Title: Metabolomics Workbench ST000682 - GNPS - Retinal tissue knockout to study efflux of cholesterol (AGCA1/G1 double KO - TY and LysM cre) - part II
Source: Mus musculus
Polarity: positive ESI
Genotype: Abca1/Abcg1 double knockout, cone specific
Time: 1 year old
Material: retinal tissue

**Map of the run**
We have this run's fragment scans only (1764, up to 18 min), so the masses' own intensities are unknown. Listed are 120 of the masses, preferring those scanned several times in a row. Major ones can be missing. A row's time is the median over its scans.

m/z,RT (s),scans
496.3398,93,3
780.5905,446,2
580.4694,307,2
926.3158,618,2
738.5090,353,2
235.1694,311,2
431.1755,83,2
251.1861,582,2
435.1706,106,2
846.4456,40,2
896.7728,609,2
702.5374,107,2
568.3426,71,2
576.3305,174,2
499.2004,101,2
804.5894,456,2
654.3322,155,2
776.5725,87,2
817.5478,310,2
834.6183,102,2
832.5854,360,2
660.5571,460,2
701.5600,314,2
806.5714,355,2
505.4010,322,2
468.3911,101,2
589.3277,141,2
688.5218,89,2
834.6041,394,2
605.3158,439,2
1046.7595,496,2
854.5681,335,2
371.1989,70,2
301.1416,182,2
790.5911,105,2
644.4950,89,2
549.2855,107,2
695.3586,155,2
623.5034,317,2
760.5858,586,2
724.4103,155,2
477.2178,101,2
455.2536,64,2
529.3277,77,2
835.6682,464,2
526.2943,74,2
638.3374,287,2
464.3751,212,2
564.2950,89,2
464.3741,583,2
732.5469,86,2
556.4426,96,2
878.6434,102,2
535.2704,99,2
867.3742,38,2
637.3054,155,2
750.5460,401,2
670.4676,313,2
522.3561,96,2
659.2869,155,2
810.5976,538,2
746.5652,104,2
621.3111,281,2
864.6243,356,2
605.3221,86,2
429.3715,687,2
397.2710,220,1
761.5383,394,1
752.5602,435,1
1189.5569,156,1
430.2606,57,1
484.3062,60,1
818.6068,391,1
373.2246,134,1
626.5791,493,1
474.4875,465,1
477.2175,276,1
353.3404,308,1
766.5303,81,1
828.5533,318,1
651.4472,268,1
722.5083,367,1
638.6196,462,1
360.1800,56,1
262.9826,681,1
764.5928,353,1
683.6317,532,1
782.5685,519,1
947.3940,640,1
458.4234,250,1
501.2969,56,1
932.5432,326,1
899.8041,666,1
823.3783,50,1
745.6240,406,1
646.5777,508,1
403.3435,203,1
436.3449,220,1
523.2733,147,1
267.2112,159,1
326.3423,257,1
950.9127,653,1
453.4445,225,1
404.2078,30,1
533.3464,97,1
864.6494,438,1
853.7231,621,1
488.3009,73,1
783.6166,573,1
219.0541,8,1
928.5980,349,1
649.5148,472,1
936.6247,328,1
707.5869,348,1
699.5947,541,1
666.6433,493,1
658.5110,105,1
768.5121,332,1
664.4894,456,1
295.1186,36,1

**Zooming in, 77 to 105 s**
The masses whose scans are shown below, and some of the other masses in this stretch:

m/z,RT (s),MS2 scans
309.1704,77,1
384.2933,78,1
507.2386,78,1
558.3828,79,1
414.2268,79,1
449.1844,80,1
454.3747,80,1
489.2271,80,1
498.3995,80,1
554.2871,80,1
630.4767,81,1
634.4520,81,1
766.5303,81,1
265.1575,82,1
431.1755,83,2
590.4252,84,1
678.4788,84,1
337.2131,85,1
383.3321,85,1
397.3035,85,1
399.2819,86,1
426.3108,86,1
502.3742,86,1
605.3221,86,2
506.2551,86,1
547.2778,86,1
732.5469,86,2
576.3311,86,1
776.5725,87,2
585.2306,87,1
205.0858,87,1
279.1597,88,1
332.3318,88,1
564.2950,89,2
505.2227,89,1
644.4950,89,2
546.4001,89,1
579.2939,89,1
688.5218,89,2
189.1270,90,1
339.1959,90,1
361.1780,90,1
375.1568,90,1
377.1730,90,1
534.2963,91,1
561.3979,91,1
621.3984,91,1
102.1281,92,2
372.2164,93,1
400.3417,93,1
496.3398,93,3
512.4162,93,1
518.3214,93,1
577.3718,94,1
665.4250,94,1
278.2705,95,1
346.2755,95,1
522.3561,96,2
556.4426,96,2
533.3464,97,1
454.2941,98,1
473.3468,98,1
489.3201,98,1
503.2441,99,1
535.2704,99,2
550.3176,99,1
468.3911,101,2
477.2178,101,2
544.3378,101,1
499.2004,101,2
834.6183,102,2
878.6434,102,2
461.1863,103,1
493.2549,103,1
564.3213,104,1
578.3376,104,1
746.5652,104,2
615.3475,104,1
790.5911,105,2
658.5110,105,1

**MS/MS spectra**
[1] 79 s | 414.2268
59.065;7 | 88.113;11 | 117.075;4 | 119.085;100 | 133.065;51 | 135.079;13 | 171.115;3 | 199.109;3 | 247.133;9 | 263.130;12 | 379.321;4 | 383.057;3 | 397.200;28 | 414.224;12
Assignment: Ion C24H32NO5+, likely [M+NH4]+ of C24H28O5; structure open.
Assigned peaks:
  414.224 = C24H32NO5+ (precursor)
  397.200 = C24H29O5+
  263.130 = C18H17NO+•
  247.133 = C15H19O3+
  133.065 = C9H9O+
  119.085 = C9H11+

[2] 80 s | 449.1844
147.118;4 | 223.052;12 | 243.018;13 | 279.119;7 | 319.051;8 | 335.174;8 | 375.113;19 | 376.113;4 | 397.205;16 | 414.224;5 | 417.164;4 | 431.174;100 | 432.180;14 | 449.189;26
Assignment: Best ion formula, uncertain: C23H30ClN2O5+.
Assigned peaks:
  431.174 = C23H28ClN2O4+
  375.113 = C19H20ClN2O4+
  223.052 = C12H12ClO2+

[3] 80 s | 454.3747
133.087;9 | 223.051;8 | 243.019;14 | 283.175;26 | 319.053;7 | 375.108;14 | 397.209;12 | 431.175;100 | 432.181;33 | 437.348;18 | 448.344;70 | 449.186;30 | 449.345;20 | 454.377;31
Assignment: Best ion formula, uncertain: C23H52NO7+. This scan alone may not settle the call. Some main peaks are unassigned, so the spectrum may be mixed.

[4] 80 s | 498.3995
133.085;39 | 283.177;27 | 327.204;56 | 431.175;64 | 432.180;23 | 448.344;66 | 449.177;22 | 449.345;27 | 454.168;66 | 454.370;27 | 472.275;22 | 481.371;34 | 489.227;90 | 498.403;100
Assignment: Best ion formula, uncertain: C25H56NO8+. The call may need more than this one scan.

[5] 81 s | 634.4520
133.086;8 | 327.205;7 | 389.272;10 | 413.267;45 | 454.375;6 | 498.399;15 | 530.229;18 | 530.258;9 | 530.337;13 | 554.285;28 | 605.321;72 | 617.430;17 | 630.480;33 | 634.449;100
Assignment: Best ion formula, uncertain: C33H64NO10+. This scan alone may not settle the call. Some main peaks are unassigned, so the spectrum may be mixed.

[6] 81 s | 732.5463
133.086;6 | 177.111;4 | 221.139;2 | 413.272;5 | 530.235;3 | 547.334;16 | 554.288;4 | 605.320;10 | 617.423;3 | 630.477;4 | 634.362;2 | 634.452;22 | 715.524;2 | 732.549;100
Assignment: Best ion formula, uncertain: C36H78NO13+. This scan alone may not settle the call.
Assigned peaks:
  732.549 = C36H78NO13+ (precursor)
  715.524 = C36H75O13+
  634.452 = C33H64NO10+
  547.334 = C24H51O13+
  413.272 = C19H41O9+
  221.139 = C10H21O5+
  133.086 = C6H13O3+

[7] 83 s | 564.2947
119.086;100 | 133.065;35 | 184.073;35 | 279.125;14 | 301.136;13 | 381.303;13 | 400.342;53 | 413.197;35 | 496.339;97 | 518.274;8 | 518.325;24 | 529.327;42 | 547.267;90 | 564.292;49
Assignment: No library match. Formula: undetermined. Precursor loses NH3 to 547.267. Small ions: 119.086 C9H11+.

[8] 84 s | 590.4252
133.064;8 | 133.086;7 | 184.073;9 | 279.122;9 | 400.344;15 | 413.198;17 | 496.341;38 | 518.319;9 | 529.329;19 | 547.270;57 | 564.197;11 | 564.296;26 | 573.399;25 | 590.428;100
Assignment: Best ion formula, uncertain: C31H60NO9+. This scan alone may not settle the call.

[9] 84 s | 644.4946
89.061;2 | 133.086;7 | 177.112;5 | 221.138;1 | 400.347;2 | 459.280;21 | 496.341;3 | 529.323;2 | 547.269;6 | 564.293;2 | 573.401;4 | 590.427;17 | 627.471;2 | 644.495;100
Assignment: Ion C32H70NO11+, likely [M+NH4]+ of C32H66O11; structure open. Class: Organooxygen compounds.
Assigned peaks:
  644.495 = C32H70NO11+ (precursor)
  627.471 = C32H67O11+
  459.280 = C20H43O11+
  221.138 = C10H21O5+
  177.112 = C8H17O4+
  133.086 = C6H13O3+
  89.061 = C4H9O2+
Structure candidates for C32H66O11 [M+NH4]+, most likely first:
  0.35 CCCCCCCCCCCCOCCOCCOCCOCCOCCOCCOCCOCCOCCOCCO
  0.03 CCCCCCCCCCC(C)OCCOCCOCCOCCOCCOCCOCCOCCOCCOCCO (in silico)
  0.62 other

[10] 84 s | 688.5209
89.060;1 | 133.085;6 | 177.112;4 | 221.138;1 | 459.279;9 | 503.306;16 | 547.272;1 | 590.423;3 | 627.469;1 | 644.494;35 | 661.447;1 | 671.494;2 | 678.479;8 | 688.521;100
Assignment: Best ion formula, uncertain: C34H74NO12+. This scan alone may not settle the call.

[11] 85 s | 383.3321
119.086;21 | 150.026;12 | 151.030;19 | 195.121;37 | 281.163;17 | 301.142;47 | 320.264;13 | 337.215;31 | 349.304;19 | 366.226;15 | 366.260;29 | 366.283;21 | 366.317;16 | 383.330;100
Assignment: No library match. Formula: undetermined. Small ions: 119.086 C9H11+.

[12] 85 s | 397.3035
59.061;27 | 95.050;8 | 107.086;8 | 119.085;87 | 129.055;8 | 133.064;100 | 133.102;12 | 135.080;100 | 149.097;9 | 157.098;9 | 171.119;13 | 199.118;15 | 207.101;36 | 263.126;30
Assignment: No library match. Formula: undetermined. Small ions: 149.097 C10H13O+, 133.102 C10H13+, 119.085 C9H11+, 107.086 C8H11+, 95.050 C6H7O+.

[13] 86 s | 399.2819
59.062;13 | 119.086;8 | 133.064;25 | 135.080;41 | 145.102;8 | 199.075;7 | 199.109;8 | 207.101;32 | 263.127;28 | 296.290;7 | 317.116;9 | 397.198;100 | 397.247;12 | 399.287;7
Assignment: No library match. Formula: undetermined. Small ions: 145.102 C11H13+, 119.086 C9H11+.

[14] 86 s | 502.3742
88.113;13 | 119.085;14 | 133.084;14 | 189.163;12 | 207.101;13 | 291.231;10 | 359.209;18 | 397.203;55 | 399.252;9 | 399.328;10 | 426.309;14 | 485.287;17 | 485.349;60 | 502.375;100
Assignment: Best ion formula, uncertain: C27H52NO7+.

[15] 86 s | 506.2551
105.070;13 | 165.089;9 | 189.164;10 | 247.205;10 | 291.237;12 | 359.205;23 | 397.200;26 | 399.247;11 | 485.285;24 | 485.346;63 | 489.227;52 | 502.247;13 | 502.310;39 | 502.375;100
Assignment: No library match. Formula: undetermined. Precursor loses NH3 to 489.227. Small ions: 105.070 C8H9+.

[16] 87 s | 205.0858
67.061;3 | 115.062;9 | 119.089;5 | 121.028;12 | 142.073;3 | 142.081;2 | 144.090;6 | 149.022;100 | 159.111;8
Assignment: [M+H-H2O]+ of C12H14O4; a weak lead is Monobutyl phthalate, CCCCOC(=O)c1ccccc1C(=O)O or something close to it. This scan alone may not settle the call.
Assigned peaks:
  149.022 = C8H5O3+
  121.028 = C7H5O2+
Structure candidates for C12H14O4 [M+H-H2O]+, most likely first:
  0.31 Monobutyl phthalate, CCCCOC(=O)c1ccccc1C(=O)O
  0.03 Diethyl phthalate, CCOC(=O)c1ccccc1C(=O)OCC
  0.66 other

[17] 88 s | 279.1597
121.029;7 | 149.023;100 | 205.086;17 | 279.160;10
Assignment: [M+H]+ of C16H22O4; a weak lead is Dibutyl phthalate, CCCCOC(=O)c1ccccc1C(=O)OCCCC or something close to it. Class: Benzene and substituted derivatives.
Assigned peaks:
  279.160 = C16H23O4+ (precursor)
  205.086 = C12H13O3+
  149.023 = C8H5O3+
  121.029 = C7H5O2+
Structure candidates for C16H22O4 [M+H]+, most likely first:
  0.41 Dibutyl phthalate, CCCCOC(=O)c1ccccc1C(=O)OCCCC
  0.09 Octyl hydrogen phthalate, CCCCCCCCOC(=O)c1ccccc1C(=O)O
  0.08 Butyl isobutyl phthalate, CCCCOC(=O)c1ccccc1C(=O)OCC(C)C
  0.05 Diisobutyl phthalate, CC(C)COC(=O)c1ccccc1C(=O)OCC(C)C
  0.37 other

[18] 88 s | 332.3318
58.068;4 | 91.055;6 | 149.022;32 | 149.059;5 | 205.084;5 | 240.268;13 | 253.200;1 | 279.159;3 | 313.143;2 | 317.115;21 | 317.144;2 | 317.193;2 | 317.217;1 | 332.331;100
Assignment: Best ion formula, uncertain: C23H42N+.

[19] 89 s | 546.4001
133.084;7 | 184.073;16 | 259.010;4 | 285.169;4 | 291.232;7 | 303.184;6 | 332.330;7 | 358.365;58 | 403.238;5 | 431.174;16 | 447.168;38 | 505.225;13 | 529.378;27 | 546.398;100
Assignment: Best ion formula, uncertain: C29H56NO8+. This scan alone may not settle the call.

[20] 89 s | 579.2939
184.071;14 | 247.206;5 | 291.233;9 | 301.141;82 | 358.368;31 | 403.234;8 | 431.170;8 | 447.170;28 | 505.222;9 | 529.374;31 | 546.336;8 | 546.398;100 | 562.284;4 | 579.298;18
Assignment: Best ion formula, uncertain: C32H44NaO8+. Some main peaks are unassigned, so the spectrum may be mixed.

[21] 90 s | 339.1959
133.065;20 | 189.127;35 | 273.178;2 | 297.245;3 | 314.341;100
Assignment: Best ion formula, uncertain: C22H27O3+. Some main peaks are unassigned, so the spectrum may be mixed.

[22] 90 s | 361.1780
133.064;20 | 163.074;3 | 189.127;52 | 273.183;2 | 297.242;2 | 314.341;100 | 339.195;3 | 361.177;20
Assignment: Best ion formula, uncertain: C22H26NaO3+. This ion alone may not settle the call. Some main peaks are unassigned, so the spectrum may be mixed.

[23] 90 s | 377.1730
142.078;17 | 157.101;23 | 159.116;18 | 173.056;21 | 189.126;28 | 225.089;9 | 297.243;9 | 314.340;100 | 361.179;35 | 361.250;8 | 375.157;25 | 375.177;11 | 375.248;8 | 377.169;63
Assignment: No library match. Formula: undetermined. Small ions: 159.116 C12H15+, 157.101 C12H13+.

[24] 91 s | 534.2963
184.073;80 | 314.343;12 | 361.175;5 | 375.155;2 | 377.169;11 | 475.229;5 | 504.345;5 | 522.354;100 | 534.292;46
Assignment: Best ion formula, uncertain: C24H50KNO7P+.

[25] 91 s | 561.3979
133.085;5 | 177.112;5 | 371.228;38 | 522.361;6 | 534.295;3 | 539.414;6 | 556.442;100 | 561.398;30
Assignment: Best ion formula, uncertain: C28H58NaO9+. Some main peaks are unassigned, so the spectrum may be mixed.

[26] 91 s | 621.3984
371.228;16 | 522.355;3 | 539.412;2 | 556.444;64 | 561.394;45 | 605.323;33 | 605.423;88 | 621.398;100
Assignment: Best ion formula, uncertain: C30H62KO10+. This ion alone may not settle the call. Some main peaks are unassigned, so the spectrum may be mixed.

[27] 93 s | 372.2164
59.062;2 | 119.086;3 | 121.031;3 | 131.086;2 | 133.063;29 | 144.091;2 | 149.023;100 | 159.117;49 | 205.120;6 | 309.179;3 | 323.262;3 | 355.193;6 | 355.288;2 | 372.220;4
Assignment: Ion C22H30NO4+, likely [M+NH4]+ of C22H26O4; structure open. This scan alone may not settle the call.
Assigned peaks:
  372.220 = C22H30NO4+ (precursor)
  159.117 = C12H15+
  149.023 = C8H5O3+

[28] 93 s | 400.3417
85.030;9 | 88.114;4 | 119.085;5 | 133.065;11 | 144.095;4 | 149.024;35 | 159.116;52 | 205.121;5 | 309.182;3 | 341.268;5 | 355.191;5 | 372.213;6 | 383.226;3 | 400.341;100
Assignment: Best ion formula, uncertain: C23H46NO4+. Class: Fatty Acyls.
Assigned peaks:
  400.341 = C23H46NO4+ (precursor)
  341.268 = C20H37O4+
  205.121 = C13H17O2+
  159.116 = C12H15+
  133.065 = C9H9O+
  119.085 = C9H11+

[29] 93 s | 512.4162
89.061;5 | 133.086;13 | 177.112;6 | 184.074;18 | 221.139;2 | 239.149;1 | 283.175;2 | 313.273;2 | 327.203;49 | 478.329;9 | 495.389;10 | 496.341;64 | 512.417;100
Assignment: Ion C26H58NO8+, likely [M+NH4]+ of C26H54O8; structure open. Class: Organooxygen compounds.
Assigned peaks:
  512.417 = C26H58NO8+ (precursor)
  495.389 = C26H55O8+
  327.203 = C14H31O8+
  177.112 = C8H17O4+
  133.086 = C6H13O3+
  89.061 = C4H9O2+
Structure candidates for C26H54O8 [M+NH4]+, most likely first:
  0.24 Dodecylheptaglycol, CCCCCCCCCCCCOCCOCCOCCOCCOCCOCCOCCO
  0.04 CCCCCCCCCCC(C)OCCOCCOCCOCCOCCOCCOCCO (in silico)
  0.04 CCCCCCCC(CCCC)OCCOCCOCCOCCOCCOCCOCCO
  0.68 other

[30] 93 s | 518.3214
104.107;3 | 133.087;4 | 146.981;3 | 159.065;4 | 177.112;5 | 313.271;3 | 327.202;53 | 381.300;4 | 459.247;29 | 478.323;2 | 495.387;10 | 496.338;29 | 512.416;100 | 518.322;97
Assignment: Composition C24H50NNaO7P+; not identified further.

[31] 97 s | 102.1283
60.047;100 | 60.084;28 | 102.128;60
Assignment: Best ion formula, uncertain: C6H16N+. Some main peaks are unassigned, so the spectrum may be mixed.

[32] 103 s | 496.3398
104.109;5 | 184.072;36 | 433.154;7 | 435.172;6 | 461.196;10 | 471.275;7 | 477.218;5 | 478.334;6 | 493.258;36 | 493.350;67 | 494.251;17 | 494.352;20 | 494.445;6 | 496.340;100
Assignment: Best ion formula, uncertain: C24H51NO7P+. Some main peaks are unassigned, so the spectrum may be mixed.

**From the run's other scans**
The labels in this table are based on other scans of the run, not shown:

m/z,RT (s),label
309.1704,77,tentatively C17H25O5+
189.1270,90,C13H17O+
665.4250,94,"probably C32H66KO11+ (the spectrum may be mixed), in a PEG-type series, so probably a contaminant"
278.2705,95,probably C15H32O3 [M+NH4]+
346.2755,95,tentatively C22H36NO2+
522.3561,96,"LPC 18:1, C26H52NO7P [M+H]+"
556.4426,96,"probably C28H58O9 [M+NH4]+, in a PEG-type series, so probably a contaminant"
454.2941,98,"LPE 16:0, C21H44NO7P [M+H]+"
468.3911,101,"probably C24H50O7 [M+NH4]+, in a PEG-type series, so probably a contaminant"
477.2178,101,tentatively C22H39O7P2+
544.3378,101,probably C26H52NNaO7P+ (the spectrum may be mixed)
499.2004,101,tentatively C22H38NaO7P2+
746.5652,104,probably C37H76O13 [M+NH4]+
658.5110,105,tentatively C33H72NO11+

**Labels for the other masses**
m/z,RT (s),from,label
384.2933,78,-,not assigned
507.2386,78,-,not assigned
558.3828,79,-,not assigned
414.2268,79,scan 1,probably C24H28O5 [M+NH4]+
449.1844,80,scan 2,tentatively C23H30ClN2O5+
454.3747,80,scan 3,"tentatively C23H52NO7+ (the spectrum may be mixed), in a PEG-type series, so probably a contaminant"
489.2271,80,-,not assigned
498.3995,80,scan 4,"tentatively C25H56NO8+, in a PEG-type series, so probably a contaminant"
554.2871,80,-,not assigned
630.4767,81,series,"probably a PEG-type polymer or detergent, one of a series with steps of C2H4O"
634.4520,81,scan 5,"tentatively C33H64NO10+ (the spectrum may be mixed), in a PEG-type series, so probably a contaminant"
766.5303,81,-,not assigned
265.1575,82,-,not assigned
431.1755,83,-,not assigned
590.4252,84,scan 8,"tentatively C31H60NO9+, in a PEG-type series, so probably a contaminant"
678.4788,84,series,"probably a PEG-type polymer or detergent, one of a series with steps of C2H4O"
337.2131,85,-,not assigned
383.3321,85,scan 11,not assigned
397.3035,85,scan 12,not assigned
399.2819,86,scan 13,not assigned
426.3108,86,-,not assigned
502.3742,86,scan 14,"tentatively C27H52NO7+, in a PEG-type series, so probably a contaminant"
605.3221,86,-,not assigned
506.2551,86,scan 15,not assigned
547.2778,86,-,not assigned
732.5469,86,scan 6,"tentatively C36H78NO13+, in a PEG-type series, so probably a contaminant"
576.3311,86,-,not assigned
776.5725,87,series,"probably a PEG-type polymer or detergent, one of a series with steps of C2H4O"
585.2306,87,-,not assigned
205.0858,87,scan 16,"tentatively Monobutyl phthalate or an isomer, C12H14O4 [M+H-H2O]+, usually a lab contaminant"
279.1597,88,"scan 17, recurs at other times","tentatively Dibutyl phthalate or an isomer, C16H22O4 [M+H]+, usually a lab contaminant (perhaps background, or a peak's tail)"
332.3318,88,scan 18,tentatively C23H42N+
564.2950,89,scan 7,not assigned
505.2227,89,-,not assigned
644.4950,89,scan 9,"probably C32H66O11 [M+NH4]+, in a PEG-type series, so probably a contaminant"
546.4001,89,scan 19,"tentatively C29H56NO8+, in a PEG-type series, so probably a contaminant"
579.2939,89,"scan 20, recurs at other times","tentatively C32H44NaO8+ (the spectrum may be mixed) (perhaps background, or a peak's tail)"
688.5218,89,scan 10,"tentatively C34H74NO12+, in a PEG-type series, so probably a contaminant"
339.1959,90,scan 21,tentatively C22H27O3+ (the spectrum may be mixed)
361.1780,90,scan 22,tentatively C22H26NaO3+ (the spectrum may be mixed)
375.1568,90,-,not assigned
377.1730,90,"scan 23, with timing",probably [M+Na]+ of the molecule that gives 372.2164 (C22H26O4)
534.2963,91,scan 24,tentatively C24H50KNO7P+
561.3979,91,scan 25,"tentatively C28H58NaO9+ (the spectrum may be mixed), in a PEG-type series, so probably a contaminant"
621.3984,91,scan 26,"tentatively C30H62KO10+ (the spectrum may be mixed), in a PEG-type series, so probably a contaminant"
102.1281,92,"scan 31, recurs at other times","tentatively C6H16N+ (the spectrum may be mixed) (perhaps background, or a peak's tail)"
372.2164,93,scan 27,probably C22H26O4 [M+NH4]+
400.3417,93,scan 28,tentatively C23H46NO4+
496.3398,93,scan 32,tentatively C24H51NO7P+ (the spectrum may be mixed)
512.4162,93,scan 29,"probably C26H54O8 [M+NH4]+, in a PEG-type series, so probably a contaminant"
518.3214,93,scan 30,probably C24H50NNaO7P+
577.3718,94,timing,"probably [M+K]+ of the molecule that gives 556.4426 (C28H58O9), in a PEG-type series, so probably a contaminant"
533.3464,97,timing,"probably [M+K]+ of the molecule that gives 512.4162 (C26H54O8), in a PEG-type series, so probably a contaminant"
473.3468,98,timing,"probably [M+Na]+ of the molecule that gives 468.3911 (C24H50O7), in a PEG-type series, so probably a contaminant"
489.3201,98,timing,"probably [M+K]+ of the molecule that gives 468.3911 (C24H50O7), in a PEG-type series, so probably a contaminant"
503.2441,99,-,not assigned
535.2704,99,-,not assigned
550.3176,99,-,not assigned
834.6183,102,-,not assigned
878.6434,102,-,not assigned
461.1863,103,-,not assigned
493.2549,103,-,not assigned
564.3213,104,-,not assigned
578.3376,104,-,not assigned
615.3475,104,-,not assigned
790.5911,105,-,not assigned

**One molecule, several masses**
- At 93 s, 2 masses probably come from one molecule, C22H26O4: 372.2164 [M+NH4]+ and 377.1730 [M+Na]+.
- At 93 s, 2 masses probably come from one molecule, C26H54O8, in a PEG-type series, so probably a contaminant: 512.4162 [M+NH4]+ and 533.3464 [M+K]+.
- At 96 s, 2 masses probably come from one molecule, C28H58O9, in a PEG-type series, so probably a contaminant: 556.4426 [M+NH4]+ and 577.3718 [M+K]+.
- At 101 s, 3 masses probably come from one molecule, C24H50O7, in a PEG-type series, so probably a contaminant: 468.3911 [M+NH4]+, 473.3468 [M+Na]+ and 489.3201 [M+K]+.